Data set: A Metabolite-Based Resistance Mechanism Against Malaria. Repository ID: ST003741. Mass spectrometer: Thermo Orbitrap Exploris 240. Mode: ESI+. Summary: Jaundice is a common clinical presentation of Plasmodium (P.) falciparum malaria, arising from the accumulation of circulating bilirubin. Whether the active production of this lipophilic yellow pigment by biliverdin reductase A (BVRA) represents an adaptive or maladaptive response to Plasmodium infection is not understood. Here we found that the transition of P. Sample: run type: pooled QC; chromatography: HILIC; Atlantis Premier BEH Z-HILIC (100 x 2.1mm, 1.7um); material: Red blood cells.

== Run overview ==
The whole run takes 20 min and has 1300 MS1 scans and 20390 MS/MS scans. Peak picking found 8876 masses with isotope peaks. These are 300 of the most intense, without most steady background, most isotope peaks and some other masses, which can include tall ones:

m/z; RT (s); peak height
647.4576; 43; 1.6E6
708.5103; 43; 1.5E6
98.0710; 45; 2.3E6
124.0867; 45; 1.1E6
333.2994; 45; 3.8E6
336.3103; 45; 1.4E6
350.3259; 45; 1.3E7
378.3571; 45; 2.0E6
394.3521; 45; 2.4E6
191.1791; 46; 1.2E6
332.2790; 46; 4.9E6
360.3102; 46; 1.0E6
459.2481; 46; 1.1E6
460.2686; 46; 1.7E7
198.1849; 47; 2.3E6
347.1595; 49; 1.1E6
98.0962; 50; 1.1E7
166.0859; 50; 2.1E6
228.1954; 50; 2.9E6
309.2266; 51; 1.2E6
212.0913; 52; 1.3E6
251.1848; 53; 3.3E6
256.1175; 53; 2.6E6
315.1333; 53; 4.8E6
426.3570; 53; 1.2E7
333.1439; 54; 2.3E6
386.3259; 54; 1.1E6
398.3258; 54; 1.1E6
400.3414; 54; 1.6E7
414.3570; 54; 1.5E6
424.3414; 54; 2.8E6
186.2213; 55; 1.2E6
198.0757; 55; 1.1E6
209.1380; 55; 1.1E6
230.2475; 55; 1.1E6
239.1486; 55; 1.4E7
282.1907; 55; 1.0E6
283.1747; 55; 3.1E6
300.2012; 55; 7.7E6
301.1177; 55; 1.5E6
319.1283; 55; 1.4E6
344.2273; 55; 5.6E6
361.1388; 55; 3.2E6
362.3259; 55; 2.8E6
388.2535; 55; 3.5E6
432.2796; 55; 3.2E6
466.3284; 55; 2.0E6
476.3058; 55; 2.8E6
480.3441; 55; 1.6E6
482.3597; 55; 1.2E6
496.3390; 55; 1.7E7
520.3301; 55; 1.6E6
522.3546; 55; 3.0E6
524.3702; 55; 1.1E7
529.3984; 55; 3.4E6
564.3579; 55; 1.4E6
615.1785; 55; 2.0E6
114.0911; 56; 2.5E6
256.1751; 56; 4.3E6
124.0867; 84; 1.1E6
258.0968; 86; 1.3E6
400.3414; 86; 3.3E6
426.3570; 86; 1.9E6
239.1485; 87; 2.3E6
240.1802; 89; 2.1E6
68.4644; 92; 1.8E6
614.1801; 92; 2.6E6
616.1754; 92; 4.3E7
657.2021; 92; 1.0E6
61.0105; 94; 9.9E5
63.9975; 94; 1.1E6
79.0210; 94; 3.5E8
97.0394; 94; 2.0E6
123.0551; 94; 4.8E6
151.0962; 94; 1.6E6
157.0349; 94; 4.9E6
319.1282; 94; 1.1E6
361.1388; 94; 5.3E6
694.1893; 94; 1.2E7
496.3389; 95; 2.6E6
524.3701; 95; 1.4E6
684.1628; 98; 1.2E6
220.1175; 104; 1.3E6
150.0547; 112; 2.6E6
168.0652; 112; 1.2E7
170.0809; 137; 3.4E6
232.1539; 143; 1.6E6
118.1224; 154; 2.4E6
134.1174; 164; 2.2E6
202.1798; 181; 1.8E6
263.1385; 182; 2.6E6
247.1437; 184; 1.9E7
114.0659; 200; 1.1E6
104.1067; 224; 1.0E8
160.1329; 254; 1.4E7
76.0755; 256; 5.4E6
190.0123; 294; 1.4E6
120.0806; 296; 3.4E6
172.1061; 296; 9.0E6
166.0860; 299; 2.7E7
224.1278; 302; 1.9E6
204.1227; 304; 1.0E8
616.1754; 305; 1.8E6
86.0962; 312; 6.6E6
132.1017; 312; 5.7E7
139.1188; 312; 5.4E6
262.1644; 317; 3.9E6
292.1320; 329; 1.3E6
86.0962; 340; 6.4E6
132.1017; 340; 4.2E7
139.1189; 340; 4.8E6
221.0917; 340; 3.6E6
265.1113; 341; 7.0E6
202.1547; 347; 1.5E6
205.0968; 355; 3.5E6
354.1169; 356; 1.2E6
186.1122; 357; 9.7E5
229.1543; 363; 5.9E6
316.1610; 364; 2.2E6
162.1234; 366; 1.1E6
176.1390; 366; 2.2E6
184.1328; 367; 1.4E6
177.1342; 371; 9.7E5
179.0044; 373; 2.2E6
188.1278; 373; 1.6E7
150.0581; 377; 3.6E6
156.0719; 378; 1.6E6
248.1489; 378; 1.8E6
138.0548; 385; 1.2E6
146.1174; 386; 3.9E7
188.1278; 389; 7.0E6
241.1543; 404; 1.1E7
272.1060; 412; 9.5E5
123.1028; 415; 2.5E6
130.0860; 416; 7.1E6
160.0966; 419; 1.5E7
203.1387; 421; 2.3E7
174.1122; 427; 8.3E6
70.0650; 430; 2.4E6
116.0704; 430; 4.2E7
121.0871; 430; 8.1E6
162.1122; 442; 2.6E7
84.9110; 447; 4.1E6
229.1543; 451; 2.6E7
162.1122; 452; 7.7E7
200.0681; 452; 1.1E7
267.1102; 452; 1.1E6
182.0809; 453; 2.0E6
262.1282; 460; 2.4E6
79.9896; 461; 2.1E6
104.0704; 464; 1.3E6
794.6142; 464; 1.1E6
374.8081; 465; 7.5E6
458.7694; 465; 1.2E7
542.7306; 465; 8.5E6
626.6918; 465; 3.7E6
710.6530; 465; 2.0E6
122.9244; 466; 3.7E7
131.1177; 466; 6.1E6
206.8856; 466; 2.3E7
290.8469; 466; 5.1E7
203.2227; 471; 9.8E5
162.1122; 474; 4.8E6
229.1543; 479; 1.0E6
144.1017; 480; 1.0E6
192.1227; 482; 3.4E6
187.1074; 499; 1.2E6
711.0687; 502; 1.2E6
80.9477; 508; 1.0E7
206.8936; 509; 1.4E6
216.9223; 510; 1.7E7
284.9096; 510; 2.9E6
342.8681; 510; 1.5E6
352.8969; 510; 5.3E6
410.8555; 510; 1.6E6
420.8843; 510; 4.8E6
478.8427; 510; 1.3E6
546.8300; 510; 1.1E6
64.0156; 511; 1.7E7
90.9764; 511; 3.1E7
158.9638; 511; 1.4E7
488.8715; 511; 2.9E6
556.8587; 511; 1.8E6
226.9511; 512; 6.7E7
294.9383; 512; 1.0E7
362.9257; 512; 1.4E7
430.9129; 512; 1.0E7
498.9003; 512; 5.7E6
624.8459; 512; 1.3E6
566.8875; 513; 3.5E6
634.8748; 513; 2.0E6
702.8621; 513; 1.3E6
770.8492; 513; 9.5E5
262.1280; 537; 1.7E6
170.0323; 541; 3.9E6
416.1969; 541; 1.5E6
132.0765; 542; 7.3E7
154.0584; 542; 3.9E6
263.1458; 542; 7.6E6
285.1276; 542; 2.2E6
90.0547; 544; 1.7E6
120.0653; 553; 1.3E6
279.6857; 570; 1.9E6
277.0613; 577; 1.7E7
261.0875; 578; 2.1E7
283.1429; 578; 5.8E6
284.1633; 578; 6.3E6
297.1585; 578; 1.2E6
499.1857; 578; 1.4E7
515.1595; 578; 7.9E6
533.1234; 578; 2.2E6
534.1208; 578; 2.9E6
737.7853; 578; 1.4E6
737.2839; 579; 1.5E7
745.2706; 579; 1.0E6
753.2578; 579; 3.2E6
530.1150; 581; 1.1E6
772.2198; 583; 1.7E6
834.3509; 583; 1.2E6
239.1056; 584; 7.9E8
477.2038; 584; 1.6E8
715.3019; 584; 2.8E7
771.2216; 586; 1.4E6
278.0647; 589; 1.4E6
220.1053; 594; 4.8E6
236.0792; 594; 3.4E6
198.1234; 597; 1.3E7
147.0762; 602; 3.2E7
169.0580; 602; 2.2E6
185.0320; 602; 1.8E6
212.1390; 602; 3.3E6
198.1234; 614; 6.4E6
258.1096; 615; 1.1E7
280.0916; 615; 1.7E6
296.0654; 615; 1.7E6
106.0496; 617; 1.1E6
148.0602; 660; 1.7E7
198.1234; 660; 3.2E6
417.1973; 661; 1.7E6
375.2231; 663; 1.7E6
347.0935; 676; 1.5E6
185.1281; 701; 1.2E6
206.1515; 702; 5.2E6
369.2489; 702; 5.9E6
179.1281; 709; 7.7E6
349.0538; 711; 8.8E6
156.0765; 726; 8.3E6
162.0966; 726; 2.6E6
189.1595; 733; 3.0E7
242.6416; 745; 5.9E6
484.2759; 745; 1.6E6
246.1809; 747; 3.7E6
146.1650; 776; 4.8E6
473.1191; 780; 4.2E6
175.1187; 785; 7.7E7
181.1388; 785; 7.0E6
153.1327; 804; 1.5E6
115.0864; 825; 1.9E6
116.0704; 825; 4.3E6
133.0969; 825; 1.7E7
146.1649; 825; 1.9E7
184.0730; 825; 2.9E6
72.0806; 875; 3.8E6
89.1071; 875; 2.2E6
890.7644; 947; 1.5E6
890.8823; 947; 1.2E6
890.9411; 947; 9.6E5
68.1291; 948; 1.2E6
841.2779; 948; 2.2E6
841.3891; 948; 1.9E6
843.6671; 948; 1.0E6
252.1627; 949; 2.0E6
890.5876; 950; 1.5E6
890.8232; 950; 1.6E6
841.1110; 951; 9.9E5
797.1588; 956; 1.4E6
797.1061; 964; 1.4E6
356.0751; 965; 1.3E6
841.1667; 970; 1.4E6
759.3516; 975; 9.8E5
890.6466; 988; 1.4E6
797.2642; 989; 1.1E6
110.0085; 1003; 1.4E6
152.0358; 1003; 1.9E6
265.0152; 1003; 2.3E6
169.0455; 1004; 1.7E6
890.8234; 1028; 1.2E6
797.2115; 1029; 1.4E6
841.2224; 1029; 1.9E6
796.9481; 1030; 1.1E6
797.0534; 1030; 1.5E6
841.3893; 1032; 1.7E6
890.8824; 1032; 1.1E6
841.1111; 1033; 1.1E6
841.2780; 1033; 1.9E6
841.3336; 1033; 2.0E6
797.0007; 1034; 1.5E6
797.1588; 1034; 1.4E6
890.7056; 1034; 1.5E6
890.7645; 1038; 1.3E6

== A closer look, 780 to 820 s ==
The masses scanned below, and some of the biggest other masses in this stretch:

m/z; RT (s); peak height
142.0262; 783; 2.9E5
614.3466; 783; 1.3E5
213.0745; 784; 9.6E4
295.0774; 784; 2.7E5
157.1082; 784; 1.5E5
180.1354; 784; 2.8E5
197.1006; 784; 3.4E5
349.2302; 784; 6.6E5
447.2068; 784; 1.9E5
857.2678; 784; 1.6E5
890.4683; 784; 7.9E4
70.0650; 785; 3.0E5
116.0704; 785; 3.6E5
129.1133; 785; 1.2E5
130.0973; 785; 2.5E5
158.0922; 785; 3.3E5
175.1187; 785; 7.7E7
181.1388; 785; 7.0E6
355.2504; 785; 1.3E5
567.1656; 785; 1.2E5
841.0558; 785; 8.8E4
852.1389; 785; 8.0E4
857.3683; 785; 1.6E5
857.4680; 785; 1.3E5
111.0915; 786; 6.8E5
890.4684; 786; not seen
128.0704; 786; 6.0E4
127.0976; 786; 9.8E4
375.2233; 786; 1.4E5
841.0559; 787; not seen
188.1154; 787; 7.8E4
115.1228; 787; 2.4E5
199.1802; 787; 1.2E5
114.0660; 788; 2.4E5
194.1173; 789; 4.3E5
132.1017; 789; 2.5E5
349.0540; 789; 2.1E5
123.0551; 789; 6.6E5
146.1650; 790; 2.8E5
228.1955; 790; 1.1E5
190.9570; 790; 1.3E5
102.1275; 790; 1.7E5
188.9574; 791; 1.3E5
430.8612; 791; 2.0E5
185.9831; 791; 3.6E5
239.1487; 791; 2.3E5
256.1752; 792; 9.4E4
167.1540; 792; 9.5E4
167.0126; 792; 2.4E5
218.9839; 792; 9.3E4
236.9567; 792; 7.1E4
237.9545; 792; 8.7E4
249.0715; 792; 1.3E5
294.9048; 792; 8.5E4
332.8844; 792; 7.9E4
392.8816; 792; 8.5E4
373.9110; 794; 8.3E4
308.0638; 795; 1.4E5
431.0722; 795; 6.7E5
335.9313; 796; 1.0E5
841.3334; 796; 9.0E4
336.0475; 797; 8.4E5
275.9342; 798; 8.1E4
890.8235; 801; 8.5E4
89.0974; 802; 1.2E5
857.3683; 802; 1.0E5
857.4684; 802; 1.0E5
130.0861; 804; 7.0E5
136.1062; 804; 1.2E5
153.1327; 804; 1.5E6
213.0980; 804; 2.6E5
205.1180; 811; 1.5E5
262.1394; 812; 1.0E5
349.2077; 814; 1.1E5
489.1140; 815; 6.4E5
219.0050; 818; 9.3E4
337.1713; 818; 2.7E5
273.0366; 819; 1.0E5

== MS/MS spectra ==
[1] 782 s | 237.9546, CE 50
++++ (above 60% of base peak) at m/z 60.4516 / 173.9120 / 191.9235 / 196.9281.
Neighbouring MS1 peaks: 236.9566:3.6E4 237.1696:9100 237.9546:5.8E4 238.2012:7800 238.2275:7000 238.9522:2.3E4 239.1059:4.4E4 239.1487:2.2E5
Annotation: Reads as inorganic or metal-containing ion. This scan alone may not settle the call. (p = 0.78)

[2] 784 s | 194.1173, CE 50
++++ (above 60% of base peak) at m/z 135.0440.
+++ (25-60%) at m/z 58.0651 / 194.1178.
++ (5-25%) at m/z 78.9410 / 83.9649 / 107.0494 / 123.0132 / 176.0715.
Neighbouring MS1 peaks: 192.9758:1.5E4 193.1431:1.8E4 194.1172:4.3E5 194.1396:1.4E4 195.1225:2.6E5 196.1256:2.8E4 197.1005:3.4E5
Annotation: Mass differences fit C3H9N to 135.0440. Low-mass fragments fit 107.0494 C7H7O+, 58.0651 C3H8N+. No confident formula. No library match.

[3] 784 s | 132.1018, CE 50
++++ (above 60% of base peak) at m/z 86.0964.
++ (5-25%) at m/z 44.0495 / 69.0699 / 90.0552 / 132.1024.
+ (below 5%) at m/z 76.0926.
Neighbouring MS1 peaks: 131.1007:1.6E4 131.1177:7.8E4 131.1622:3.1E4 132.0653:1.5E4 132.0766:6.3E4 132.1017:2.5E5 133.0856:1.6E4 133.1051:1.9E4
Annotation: C6H14NO2+; most likely C6H13NO2 as [M+H]+. No structure assigned. (p = 0.83). Class: Carboxylic acids and derivatives.
Structure candidates for C6H13NO2 [M+H]+, most likely first:
- Leucine, CC(C)CC(N)C(=O)O, p=0.14
- something else, p=0.86
Fragment ions:
- 132.1024 precursor
- 90.0552 C3H8NO2+ (C3H6 lost)
- 86.0964 C5H12N+ (CH2O2 lost)
- 69.0699 C5H9+ (CH5NO2 lost)
- 44.0495 C2H6N+ (C4H8O2 lost)

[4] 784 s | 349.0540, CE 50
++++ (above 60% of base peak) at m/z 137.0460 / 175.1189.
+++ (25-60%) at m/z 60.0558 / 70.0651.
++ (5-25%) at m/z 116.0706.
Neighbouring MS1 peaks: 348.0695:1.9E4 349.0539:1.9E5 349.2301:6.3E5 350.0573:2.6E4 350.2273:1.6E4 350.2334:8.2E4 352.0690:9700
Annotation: Tentatively Inosine-5'-monophosphate, O=c1nc[nH]c2c1ncn2C1OC(COP(=O)(O)O)C(O)C1O or a related isomer (C10H13N4O8P, [M+H]+). (p = 0.57) Class: Purine nucleotides. The spectrum may be mixed.
Structure candidates for C10H13N4O8P [M+H]+, most likely first:
- Inosine-5'-monophosphate, O=c1nc[nH]c2c1ncn2C1OC(COP(=O)(O)O)C(O)C1O, p=0.32
- O=P(O)(O)OCC1OC(Oc2ncnc3nc[nH]c23)C(O)C1O, p=0.04
- Inosine 2'-phosphate, O=c1nc[nH]c2c1ncn2C1OC(CO)C(O)C1OP(=O)(O)O, p=0.04
- inosine 3'-monophosphate, O=P(O)(O)OC1C(CO)OC(n2cnc3c(O)ncnc32)C1O, p=0.03
- something else, p=0.57
Fragment ions:
- 137.0460 C5H5N4O+
- 116.0706 C5H10NO2+
- 70.0651 C4H8N+

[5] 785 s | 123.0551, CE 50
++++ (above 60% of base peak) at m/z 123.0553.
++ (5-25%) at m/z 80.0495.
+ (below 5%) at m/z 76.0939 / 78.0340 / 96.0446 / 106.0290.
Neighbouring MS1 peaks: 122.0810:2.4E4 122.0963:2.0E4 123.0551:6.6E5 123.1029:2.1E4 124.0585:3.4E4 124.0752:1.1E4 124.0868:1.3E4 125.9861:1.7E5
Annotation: Likely Nicotinamide, NC(=O)c1cccnc1 (C6H6N2O, [M+H]+). (p = 0.71). Class: Pyridines and derivatives.
Structure candidates for C6H6N2O [M+H]+, most likely first:
- Nicotinamide, NC(=O)c1cccnc1, p=0.71
- something else, p=0.29
Fragment ions:
- 123.0553 precursor
- 106.0290 C6H4NO+ (NH3 lost)
- 96.0446 C5H6NO+ (HCN lost)
- 80.0495 C5H6N+ (HNCO lost)
- 78.0340 C5H4N+ (CH3NO lost)

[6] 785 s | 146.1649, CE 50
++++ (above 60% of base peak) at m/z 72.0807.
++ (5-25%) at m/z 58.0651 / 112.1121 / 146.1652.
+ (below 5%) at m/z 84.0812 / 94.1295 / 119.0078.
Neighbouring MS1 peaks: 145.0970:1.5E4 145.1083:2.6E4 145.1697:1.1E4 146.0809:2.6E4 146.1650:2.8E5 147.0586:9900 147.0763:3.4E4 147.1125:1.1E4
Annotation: Likely spermidine, NCCCCNCCCN or a close isomer (C7H19N3, [M+H]+). (p = 0.84). Class: Organonitrogen compounds.
Structure candidates for C7H19N3 [M+H]+, most likely first:
- spermidine, NCCCCNCCCN, p=0.45
- something else, p=0.55
Fragment ions:
- 146.1652 precursor
- 72.0807 C4H10N+ (C3H10N2 lost)
- 58.0651 C3H8N+ (C4H12N2 lost)

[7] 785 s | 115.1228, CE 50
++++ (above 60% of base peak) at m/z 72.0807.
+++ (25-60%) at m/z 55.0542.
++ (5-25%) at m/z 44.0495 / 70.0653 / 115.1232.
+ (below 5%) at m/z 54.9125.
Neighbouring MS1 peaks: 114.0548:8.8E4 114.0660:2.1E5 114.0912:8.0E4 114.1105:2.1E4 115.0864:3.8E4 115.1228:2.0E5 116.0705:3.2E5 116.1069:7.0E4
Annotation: C6H15N2+; most likely C6H14N2 as [M+H]+. No structure assigned. (p = 0.74).
Structure candidates for C6H14N2 [M+H]+, most likely first:
- 2,4,5-trimethylimidazolidine, CC1NC(C)C(C)N1, p=0.05
- 2-methyl-1,3-diazepane, CC1NCCCCN1, p=0.04
- N'-ethenylbutane-1,4-diamine, C=CNCCCCN, p=0.04
- 2-(aziridin-1-yl)-2-methylpropan-1-amine, CC(C)(CN)N1CC1, p=0.03
- something else, p=0.84
Fragment ions:
- 115.1232 precursor
- 72.0807 C4H10N+ (C2H5N lost)
- 70.0653 C4H8N+ (C2H7N lost)
- 55.0542 C4H7+ (C2H8N2 lost)
- 44.0495 C2H6N+ (C4H9N lost)

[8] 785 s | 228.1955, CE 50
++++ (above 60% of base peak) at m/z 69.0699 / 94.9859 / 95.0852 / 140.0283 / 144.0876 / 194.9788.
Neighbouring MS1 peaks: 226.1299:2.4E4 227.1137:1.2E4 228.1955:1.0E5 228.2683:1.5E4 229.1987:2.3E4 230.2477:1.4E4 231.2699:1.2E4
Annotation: Composition C13H26NO2+; not identified further. Much of the strong signal is not assigned to this ion.

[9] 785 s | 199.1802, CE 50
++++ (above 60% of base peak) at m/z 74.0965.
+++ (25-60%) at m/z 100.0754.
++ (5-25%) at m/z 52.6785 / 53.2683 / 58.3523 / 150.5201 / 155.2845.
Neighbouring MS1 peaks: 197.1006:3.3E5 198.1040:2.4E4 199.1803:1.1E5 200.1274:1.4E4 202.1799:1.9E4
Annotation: C11H23N2O+; most likely C11H22N2O as [M+H]+. No structure assigned. (p = 0.89). Class: Organic carbonic acids and derivatives.
Structure candidates for C11H22N2O [M+H]+, most likely first:
- 3-cyclohexyl-1,1-diethylurea, CCN(CC)C(=O)NC1CCCCC1, p=0.22
- something else, p=0.78
Fragment ions:
- 100.0754 C5H10NO+ (C6H13N lost)
- 74.0965 C4H12N+ (C7H11NO lost)

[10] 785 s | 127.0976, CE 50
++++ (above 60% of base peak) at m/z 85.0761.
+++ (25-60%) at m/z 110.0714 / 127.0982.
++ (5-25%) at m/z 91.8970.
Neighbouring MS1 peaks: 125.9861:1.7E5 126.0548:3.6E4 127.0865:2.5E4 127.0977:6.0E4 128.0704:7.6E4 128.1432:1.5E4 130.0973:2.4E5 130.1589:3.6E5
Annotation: C5H11N4+; most likely C5H10N4 as [M+H]+. No structure assigned. (p = 0.89).
Fragment ions:
- 127.0982 precursor
- 110.0714 C5H8N3+ (NH3 lost)
- 85.0761 C4H9N2+ (CH2N2 lost)

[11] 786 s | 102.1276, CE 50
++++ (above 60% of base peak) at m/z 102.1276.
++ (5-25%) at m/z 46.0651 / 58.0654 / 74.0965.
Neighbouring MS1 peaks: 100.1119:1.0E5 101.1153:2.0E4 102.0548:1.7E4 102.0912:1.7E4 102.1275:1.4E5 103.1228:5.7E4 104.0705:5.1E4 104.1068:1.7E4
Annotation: Likely Triethylamine, CCN(CC)CC (C6H15N, [M+H]+). (p = 0.71). Class: Organonitrogen compounds.
Structure candidates for C6H15N [M+H]+, most likely first:
- Triethylamine, CCN(CC)CC, p=0.71
- something else, p=0.29
Fragment ions:
- 102.1276 precursor
- 74.0965 C4H12N+ (C2H4 lost)
- 58.0654 C3H8N+ (C3H8 lost)
- 46.0651 C2H8N+ (C4H8 lost)

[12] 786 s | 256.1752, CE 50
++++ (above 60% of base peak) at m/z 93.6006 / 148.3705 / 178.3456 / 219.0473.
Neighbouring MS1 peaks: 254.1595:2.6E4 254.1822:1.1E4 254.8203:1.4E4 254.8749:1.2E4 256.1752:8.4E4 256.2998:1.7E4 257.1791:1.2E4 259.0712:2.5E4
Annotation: Composition C10H26NO6+; not identified further. Another ion of the same compound would help confirm this. Much of the strong signal is not assigned to this ion.

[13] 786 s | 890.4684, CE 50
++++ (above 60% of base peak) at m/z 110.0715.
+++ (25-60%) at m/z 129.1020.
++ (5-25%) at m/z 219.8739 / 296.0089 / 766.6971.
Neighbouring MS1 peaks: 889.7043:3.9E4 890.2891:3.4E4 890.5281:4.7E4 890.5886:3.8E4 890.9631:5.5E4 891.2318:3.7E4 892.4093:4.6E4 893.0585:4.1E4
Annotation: Low-mass fragments fit 129.1020 C6H13N2O+, 110.0715 C5H8N3+. No confident formula. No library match.

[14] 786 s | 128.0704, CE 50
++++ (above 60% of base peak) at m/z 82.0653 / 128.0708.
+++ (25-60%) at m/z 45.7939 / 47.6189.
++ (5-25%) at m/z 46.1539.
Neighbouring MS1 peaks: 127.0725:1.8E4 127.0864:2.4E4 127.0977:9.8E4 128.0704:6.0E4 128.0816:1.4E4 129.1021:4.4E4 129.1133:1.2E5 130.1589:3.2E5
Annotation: C6H10NO2+; most likely C6H9NO2 as [M+H]+. No structure assigned. This scan alone may not settle the call. (p = 0.74).
Structure candidates for C6H9NO2 [M+H]+, most likely first:
- 2,3,4,5-tetrahydropyridine-2-carboxylic acid, O=C(O)C1CCCC=N1, p=0.07
- 4-Methylene-proline, C=C1CNC(C(=O)O)C1, p=0.03
- something else, p=0.90
Fragment ions:
- 128.0708 precursor
- 82.0653 C5H8N+ (CH2O2 lost)

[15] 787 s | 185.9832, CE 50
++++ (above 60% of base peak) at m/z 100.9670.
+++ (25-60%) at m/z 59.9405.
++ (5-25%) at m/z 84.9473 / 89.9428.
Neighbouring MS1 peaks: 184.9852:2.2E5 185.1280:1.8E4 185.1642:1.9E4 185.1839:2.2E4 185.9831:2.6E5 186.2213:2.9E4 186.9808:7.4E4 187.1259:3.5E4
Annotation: Reads as inorganic or metal-containing ion. (p = 0.65)

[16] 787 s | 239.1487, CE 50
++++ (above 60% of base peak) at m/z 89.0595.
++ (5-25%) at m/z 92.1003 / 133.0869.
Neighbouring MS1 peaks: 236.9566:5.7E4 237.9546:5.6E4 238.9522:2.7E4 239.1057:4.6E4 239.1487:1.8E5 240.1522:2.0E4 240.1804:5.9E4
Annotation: C10H23O6+; most likely C10H22O6 as [M+H]+. No structure assigned. (p = 0.72).
Structure candidates for C10H22O6 [M+H]+, most likely first:
- pentaethylene glycol, OCCOCCOCCOCCOCCO, p=0.46
- something else, p=0.54
Fragment ions:
- 89.0595 C4H9O2+ (C6H14O4 lost)

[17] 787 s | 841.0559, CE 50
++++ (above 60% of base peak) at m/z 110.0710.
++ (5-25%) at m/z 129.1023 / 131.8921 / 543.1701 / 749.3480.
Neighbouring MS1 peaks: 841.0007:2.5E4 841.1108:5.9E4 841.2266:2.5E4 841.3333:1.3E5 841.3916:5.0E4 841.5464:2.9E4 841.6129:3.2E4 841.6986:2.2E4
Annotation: Low-mass fragments fit 129.1023 C6H13N2O+, 110.0710 C5H8N3+. No confident formula. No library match.

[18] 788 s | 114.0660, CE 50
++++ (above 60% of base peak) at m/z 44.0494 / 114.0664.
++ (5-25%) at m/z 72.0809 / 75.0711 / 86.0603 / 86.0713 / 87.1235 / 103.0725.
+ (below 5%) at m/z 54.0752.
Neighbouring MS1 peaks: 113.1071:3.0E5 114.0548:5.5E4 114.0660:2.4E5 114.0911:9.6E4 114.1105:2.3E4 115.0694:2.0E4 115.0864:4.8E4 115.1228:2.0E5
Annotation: Likely Creatinine, CN1CC(=O)NC1=N (C4H7N3O, [M+H]+). (p = 0.86). Class: Carboxylic acids and derivatives.
Structure candidates for C4H7N3O [M+H]+, most likely first:
- Creatinine, CN1CC(=O)NC1=N, p=0.86
- something else, p=0.14
Fragment ions:
- 114.0664 precursor
- 86.0713 C3H8N3+ (CO lost)
- 44.0494 C2H6N+ (C2H2N2O lost)

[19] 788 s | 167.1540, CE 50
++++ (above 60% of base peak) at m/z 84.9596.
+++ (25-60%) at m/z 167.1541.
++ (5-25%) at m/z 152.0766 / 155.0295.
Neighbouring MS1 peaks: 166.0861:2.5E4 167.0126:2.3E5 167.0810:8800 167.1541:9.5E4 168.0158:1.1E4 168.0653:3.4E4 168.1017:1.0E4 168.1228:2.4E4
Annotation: Ion formula probably C10H19N2+. Much of the strong signal is not assigned to this ion. The spectrum may be mixed.

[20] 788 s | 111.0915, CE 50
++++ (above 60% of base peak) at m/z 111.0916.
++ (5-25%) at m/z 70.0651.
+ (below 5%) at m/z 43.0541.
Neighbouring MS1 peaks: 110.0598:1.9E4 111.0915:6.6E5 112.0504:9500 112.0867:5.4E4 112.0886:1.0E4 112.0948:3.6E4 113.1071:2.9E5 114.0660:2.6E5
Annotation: Composition C6H11N2+; not identified further. This scan alone may not settle the call. (p = 0.97).
Fragment ions:
- 111.0916 precursor
- 70.0651 C4H8N+ (C2H3N lost)
- 43.0541 C3H7+ (C3H4N2 lost)

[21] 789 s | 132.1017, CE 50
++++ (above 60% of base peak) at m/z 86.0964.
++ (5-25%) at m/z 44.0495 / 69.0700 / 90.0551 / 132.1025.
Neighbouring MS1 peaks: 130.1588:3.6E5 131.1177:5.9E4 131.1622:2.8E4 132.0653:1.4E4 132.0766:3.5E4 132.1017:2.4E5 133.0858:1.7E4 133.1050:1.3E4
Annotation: Likely Leucine, CC(C)CC(N)C(=O)O or a close isomer (C6H13NO2, [M+H]+). (p = 0.82). Class: Carboxylic acids and derivatives.
Fragment ions:
- 132.1025 precursor
- 90.0551 C3H8NO2+ (C3H6 lost)
- 86.0964 C5H12N+ (CH2O2 lost)
- 69.0700 C5H9+ (CH5NO2 lost)
- 44.0495 C2H6N+ (C4H8O2 lost)

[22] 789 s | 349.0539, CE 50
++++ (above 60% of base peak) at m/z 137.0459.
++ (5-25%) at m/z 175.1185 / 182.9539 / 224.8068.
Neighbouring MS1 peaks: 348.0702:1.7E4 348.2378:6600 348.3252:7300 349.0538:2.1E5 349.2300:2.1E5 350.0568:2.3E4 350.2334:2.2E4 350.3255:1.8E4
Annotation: Tentatively Inosine-5'-monophosphate, O=c1nc[nH]c2c1ncn2C1OC(COP(=O)(O)O)C(O)C1O or a related isomer (C10H13N4O8P, [M+H]+). (p = 0.55) The spectrum may be mixed.
Structure candidates for C10H13N4O8P [M+H]+, most likely first:
- Inosine-5'-monophosphate, O=c1nc[nH]c2c1ncn2C1OC(COP(=O)(O)O)C(O)C1O, p=0.43
- Inosine 2'-phosphate, O=c1nc[nH]c2c1ncn2C1OC(CO)C(O)C1OP(=O)(O)O, p=0.04
- something else, p=0.53
Fragment ions:
- 137.0459 C5H5N4O+

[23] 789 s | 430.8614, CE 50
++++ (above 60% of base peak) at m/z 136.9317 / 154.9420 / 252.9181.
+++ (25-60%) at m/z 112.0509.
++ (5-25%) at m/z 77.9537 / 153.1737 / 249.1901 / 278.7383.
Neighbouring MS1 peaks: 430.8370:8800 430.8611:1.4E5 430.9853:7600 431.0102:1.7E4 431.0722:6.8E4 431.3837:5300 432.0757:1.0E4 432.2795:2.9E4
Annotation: Reads as inorganic or metal-containing ion. This scan alone may not settle the call. (p = 0.78)

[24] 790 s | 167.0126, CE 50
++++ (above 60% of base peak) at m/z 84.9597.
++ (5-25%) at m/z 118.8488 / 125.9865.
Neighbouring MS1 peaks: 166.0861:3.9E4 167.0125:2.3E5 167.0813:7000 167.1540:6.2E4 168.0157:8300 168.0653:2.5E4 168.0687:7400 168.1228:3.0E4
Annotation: Reads as inorganic or metal-containing ion. This scan alone may not settle the call. (p = 0.78)

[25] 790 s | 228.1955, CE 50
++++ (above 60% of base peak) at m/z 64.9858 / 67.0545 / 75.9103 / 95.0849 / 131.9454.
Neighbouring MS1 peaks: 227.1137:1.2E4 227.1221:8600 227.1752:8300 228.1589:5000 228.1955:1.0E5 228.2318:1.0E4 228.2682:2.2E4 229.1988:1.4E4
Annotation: Composition C13H26NO2+; not identified further.

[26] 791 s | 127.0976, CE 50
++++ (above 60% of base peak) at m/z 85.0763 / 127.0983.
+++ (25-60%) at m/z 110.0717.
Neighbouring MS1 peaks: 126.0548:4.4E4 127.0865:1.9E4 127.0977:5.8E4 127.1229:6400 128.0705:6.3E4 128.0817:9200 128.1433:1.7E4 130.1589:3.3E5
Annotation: C5H11N4+; most likely C5H10N4 as [M+H]+. No structure assigned. (p = 0.86). Class: Organonitrogen compounds.
Structure candidates for C5H10N4 [M+H]+, most likely first:
- 2-(3-cyanopropyl)guanidine, N#CCCCN=C(N)N, p=0.49
- 5,6-dihydro-1H-pyridazine-2-carboximidamide, N=C(N)N1C=CCCN1, p=0.04
- something else, p=0.47
Fragment ions:
- 127.0983 precursor
- 110.0717 C5H8N3+ (NH3 lost)
- 85.0763 C4H9N2+ (CH2N2 lost)

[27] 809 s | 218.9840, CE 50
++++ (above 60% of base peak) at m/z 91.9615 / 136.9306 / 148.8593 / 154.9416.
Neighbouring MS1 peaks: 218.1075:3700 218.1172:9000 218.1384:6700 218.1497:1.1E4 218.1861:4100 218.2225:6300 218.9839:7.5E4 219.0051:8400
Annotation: Reads as inorganic or metal-containing ion. (p = 0.65)

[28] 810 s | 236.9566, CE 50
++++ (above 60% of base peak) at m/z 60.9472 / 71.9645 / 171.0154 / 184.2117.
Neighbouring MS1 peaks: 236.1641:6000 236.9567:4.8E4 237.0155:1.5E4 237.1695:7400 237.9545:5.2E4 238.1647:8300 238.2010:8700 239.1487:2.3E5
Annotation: Reads as inorganic or metal-containing ion. This scan alone may not settle the call. (p = 0.78)

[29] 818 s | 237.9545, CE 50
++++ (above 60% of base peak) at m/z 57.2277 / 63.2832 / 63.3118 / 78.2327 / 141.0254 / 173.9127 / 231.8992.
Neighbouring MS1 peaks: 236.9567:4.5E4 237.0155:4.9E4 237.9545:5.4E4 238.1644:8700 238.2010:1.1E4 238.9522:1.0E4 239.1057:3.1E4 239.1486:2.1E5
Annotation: Reads as inorganic or metal-containing ion. This scan alone may not settle the call. (p = 0.78)

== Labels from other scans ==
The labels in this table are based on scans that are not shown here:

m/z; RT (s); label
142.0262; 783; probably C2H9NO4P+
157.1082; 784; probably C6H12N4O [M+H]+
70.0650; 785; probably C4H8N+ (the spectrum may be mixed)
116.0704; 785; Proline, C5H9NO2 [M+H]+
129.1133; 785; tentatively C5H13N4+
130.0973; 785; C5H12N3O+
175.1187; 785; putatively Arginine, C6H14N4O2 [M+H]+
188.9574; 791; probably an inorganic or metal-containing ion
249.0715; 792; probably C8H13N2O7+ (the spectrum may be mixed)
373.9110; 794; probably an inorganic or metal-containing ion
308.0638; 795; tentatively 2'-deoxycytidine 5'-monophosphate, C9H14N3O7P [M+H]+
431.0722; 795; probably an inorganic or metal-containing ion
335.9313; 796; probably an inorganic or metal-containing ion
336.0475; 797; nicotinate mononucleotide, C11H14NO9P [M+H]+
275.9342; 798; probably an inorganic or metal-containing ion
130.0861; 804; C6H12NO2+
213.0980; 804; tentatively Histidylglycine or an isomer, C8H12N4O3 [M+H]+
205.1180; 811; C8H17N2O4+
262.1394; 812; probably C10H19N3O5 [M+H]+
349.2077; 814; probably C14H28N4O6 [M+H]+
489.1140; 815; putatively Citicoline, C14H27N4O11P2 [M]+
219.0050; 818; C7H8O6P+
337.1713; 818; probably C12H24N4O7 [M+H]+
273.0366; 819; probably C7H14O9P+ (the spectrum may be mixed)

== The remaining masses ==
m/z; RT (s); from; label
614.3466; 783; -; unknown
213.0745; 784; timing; probably [M+K]+ of the molecule that gives 175.1187 (putatively Arginine)
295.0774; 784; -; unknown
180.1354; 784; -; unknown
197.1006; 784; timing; probably [M+Na]+ of the molecule that gives 175.1187 (putatively Arginine)
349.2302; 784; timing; probably [2M+H]+ of the molecule that gives 175.1187 (putatively Arginine)
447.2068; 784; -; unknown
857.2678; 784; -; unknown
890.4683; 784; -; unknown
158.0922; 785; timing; probably [M+H-NH3]+ of the molecule that gives 175.1187 (putatively Arginine)
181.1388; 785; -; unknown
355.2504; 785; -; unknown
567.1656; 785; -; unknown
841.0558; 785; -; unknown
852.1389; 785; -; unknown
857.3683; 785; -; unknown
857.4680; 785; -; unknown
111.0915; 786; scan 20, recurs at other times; probably C6H11N2+ (perhaps background, or a peak's tail)
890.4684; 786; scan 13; unknown
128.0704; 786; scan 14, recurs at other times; probably C6H9NO2 [M+H]+ (perhaps background, or a peak's tail)
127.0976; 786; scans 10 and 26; probably C5H10N4 [M+H]+
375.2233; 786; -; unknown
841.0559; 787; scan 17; unknown
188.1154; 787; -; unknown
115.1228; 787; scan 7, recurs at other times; probably C6H14N2 [M+H]+ (perhaps background, or a peak's tail)
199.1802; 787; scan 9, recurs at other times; probably C11H22N2O [M+H]+ (perhaps background, or a peak's tail)
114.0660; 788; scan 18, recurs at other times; likely Creatinine, C4H7N3O [M+H]+ (perhaps background, or a peak's tail)
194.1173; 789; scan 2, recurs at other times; unknown (perhaps background, or a peak's tail)
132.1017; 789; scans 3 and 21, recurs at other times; likely Leucine or an isomer, C6H13NO2 [M+H]+ (perhaps background, or a peak's tail)
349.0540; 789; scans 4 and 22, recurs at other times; tentatively Inosine-5'-monophosphate or an isomer, C10H13N4O8P [M+H]+ (the spectrum may be mixed) (perhaps background, or a peak's tail)
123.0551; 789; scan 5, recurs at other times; likely Nicotinamide, C6H6N2O [M+H]+ (perhaps background, or a peak's tail)
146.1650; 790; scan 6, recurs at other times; likely spermidine or an isomer, C7H19N3 [M+H]+ (perhaps background, or a peak's tail)
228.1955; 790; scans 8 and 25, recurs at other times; probably C13H26NO2+ (the spectrum may be mixed) (perhaps background, or a peak's tail)
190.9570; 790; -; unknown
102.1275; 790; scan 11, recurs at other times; likely Triethylamine, C6H15N [M+H]+, usually a lab contaminant (perhaps background, or a peak's tail)
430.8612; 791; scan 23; probably an inorganic or metal-containing ion
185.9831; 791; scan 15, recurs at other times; probably an inorganic or metal-containing ion (perhaps background, or a peak's tail)
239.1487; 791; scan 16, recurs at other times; probably C10H22O6 [M+H]+ (perhaps background, or a peak's tail)
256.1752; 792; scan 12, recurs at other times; probably C10H26NO6+ (the spectrum may be mixed) (perhaps background, or a peak's tail)
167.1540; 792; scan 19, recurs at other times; tentatively C10H19N2+ (the spectrum may be mixed) (perhaps background, or a peak's tail)
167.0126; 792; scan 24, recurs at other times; probably an inorganic or metal-containing ion (perhaps background, or a peak's tail)
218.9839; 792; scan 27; probably an inorganic or metal-containing ion
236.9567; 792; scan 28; probably an inorganic or metal-containing ion
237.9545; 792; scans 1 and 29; probably an inorganic or metal-containing ion
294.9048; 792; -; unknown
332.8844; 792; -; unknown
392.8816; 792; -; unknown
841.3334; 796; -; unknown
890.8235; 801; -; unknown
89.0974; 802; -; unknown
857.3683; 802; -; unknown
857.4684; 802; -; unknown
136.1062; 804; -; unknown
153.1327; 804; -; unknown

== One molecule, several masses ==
- At 785 s, 5 masses probably come from one molecule, putatively Arginine (C6H14N4O2): 175.1187 [M+H]+, 197.1006 [M+Na]+, 213.0745 [M+K]+, 349.2302 [2M+H]+ and 158.0922 [M+H-NH3]+.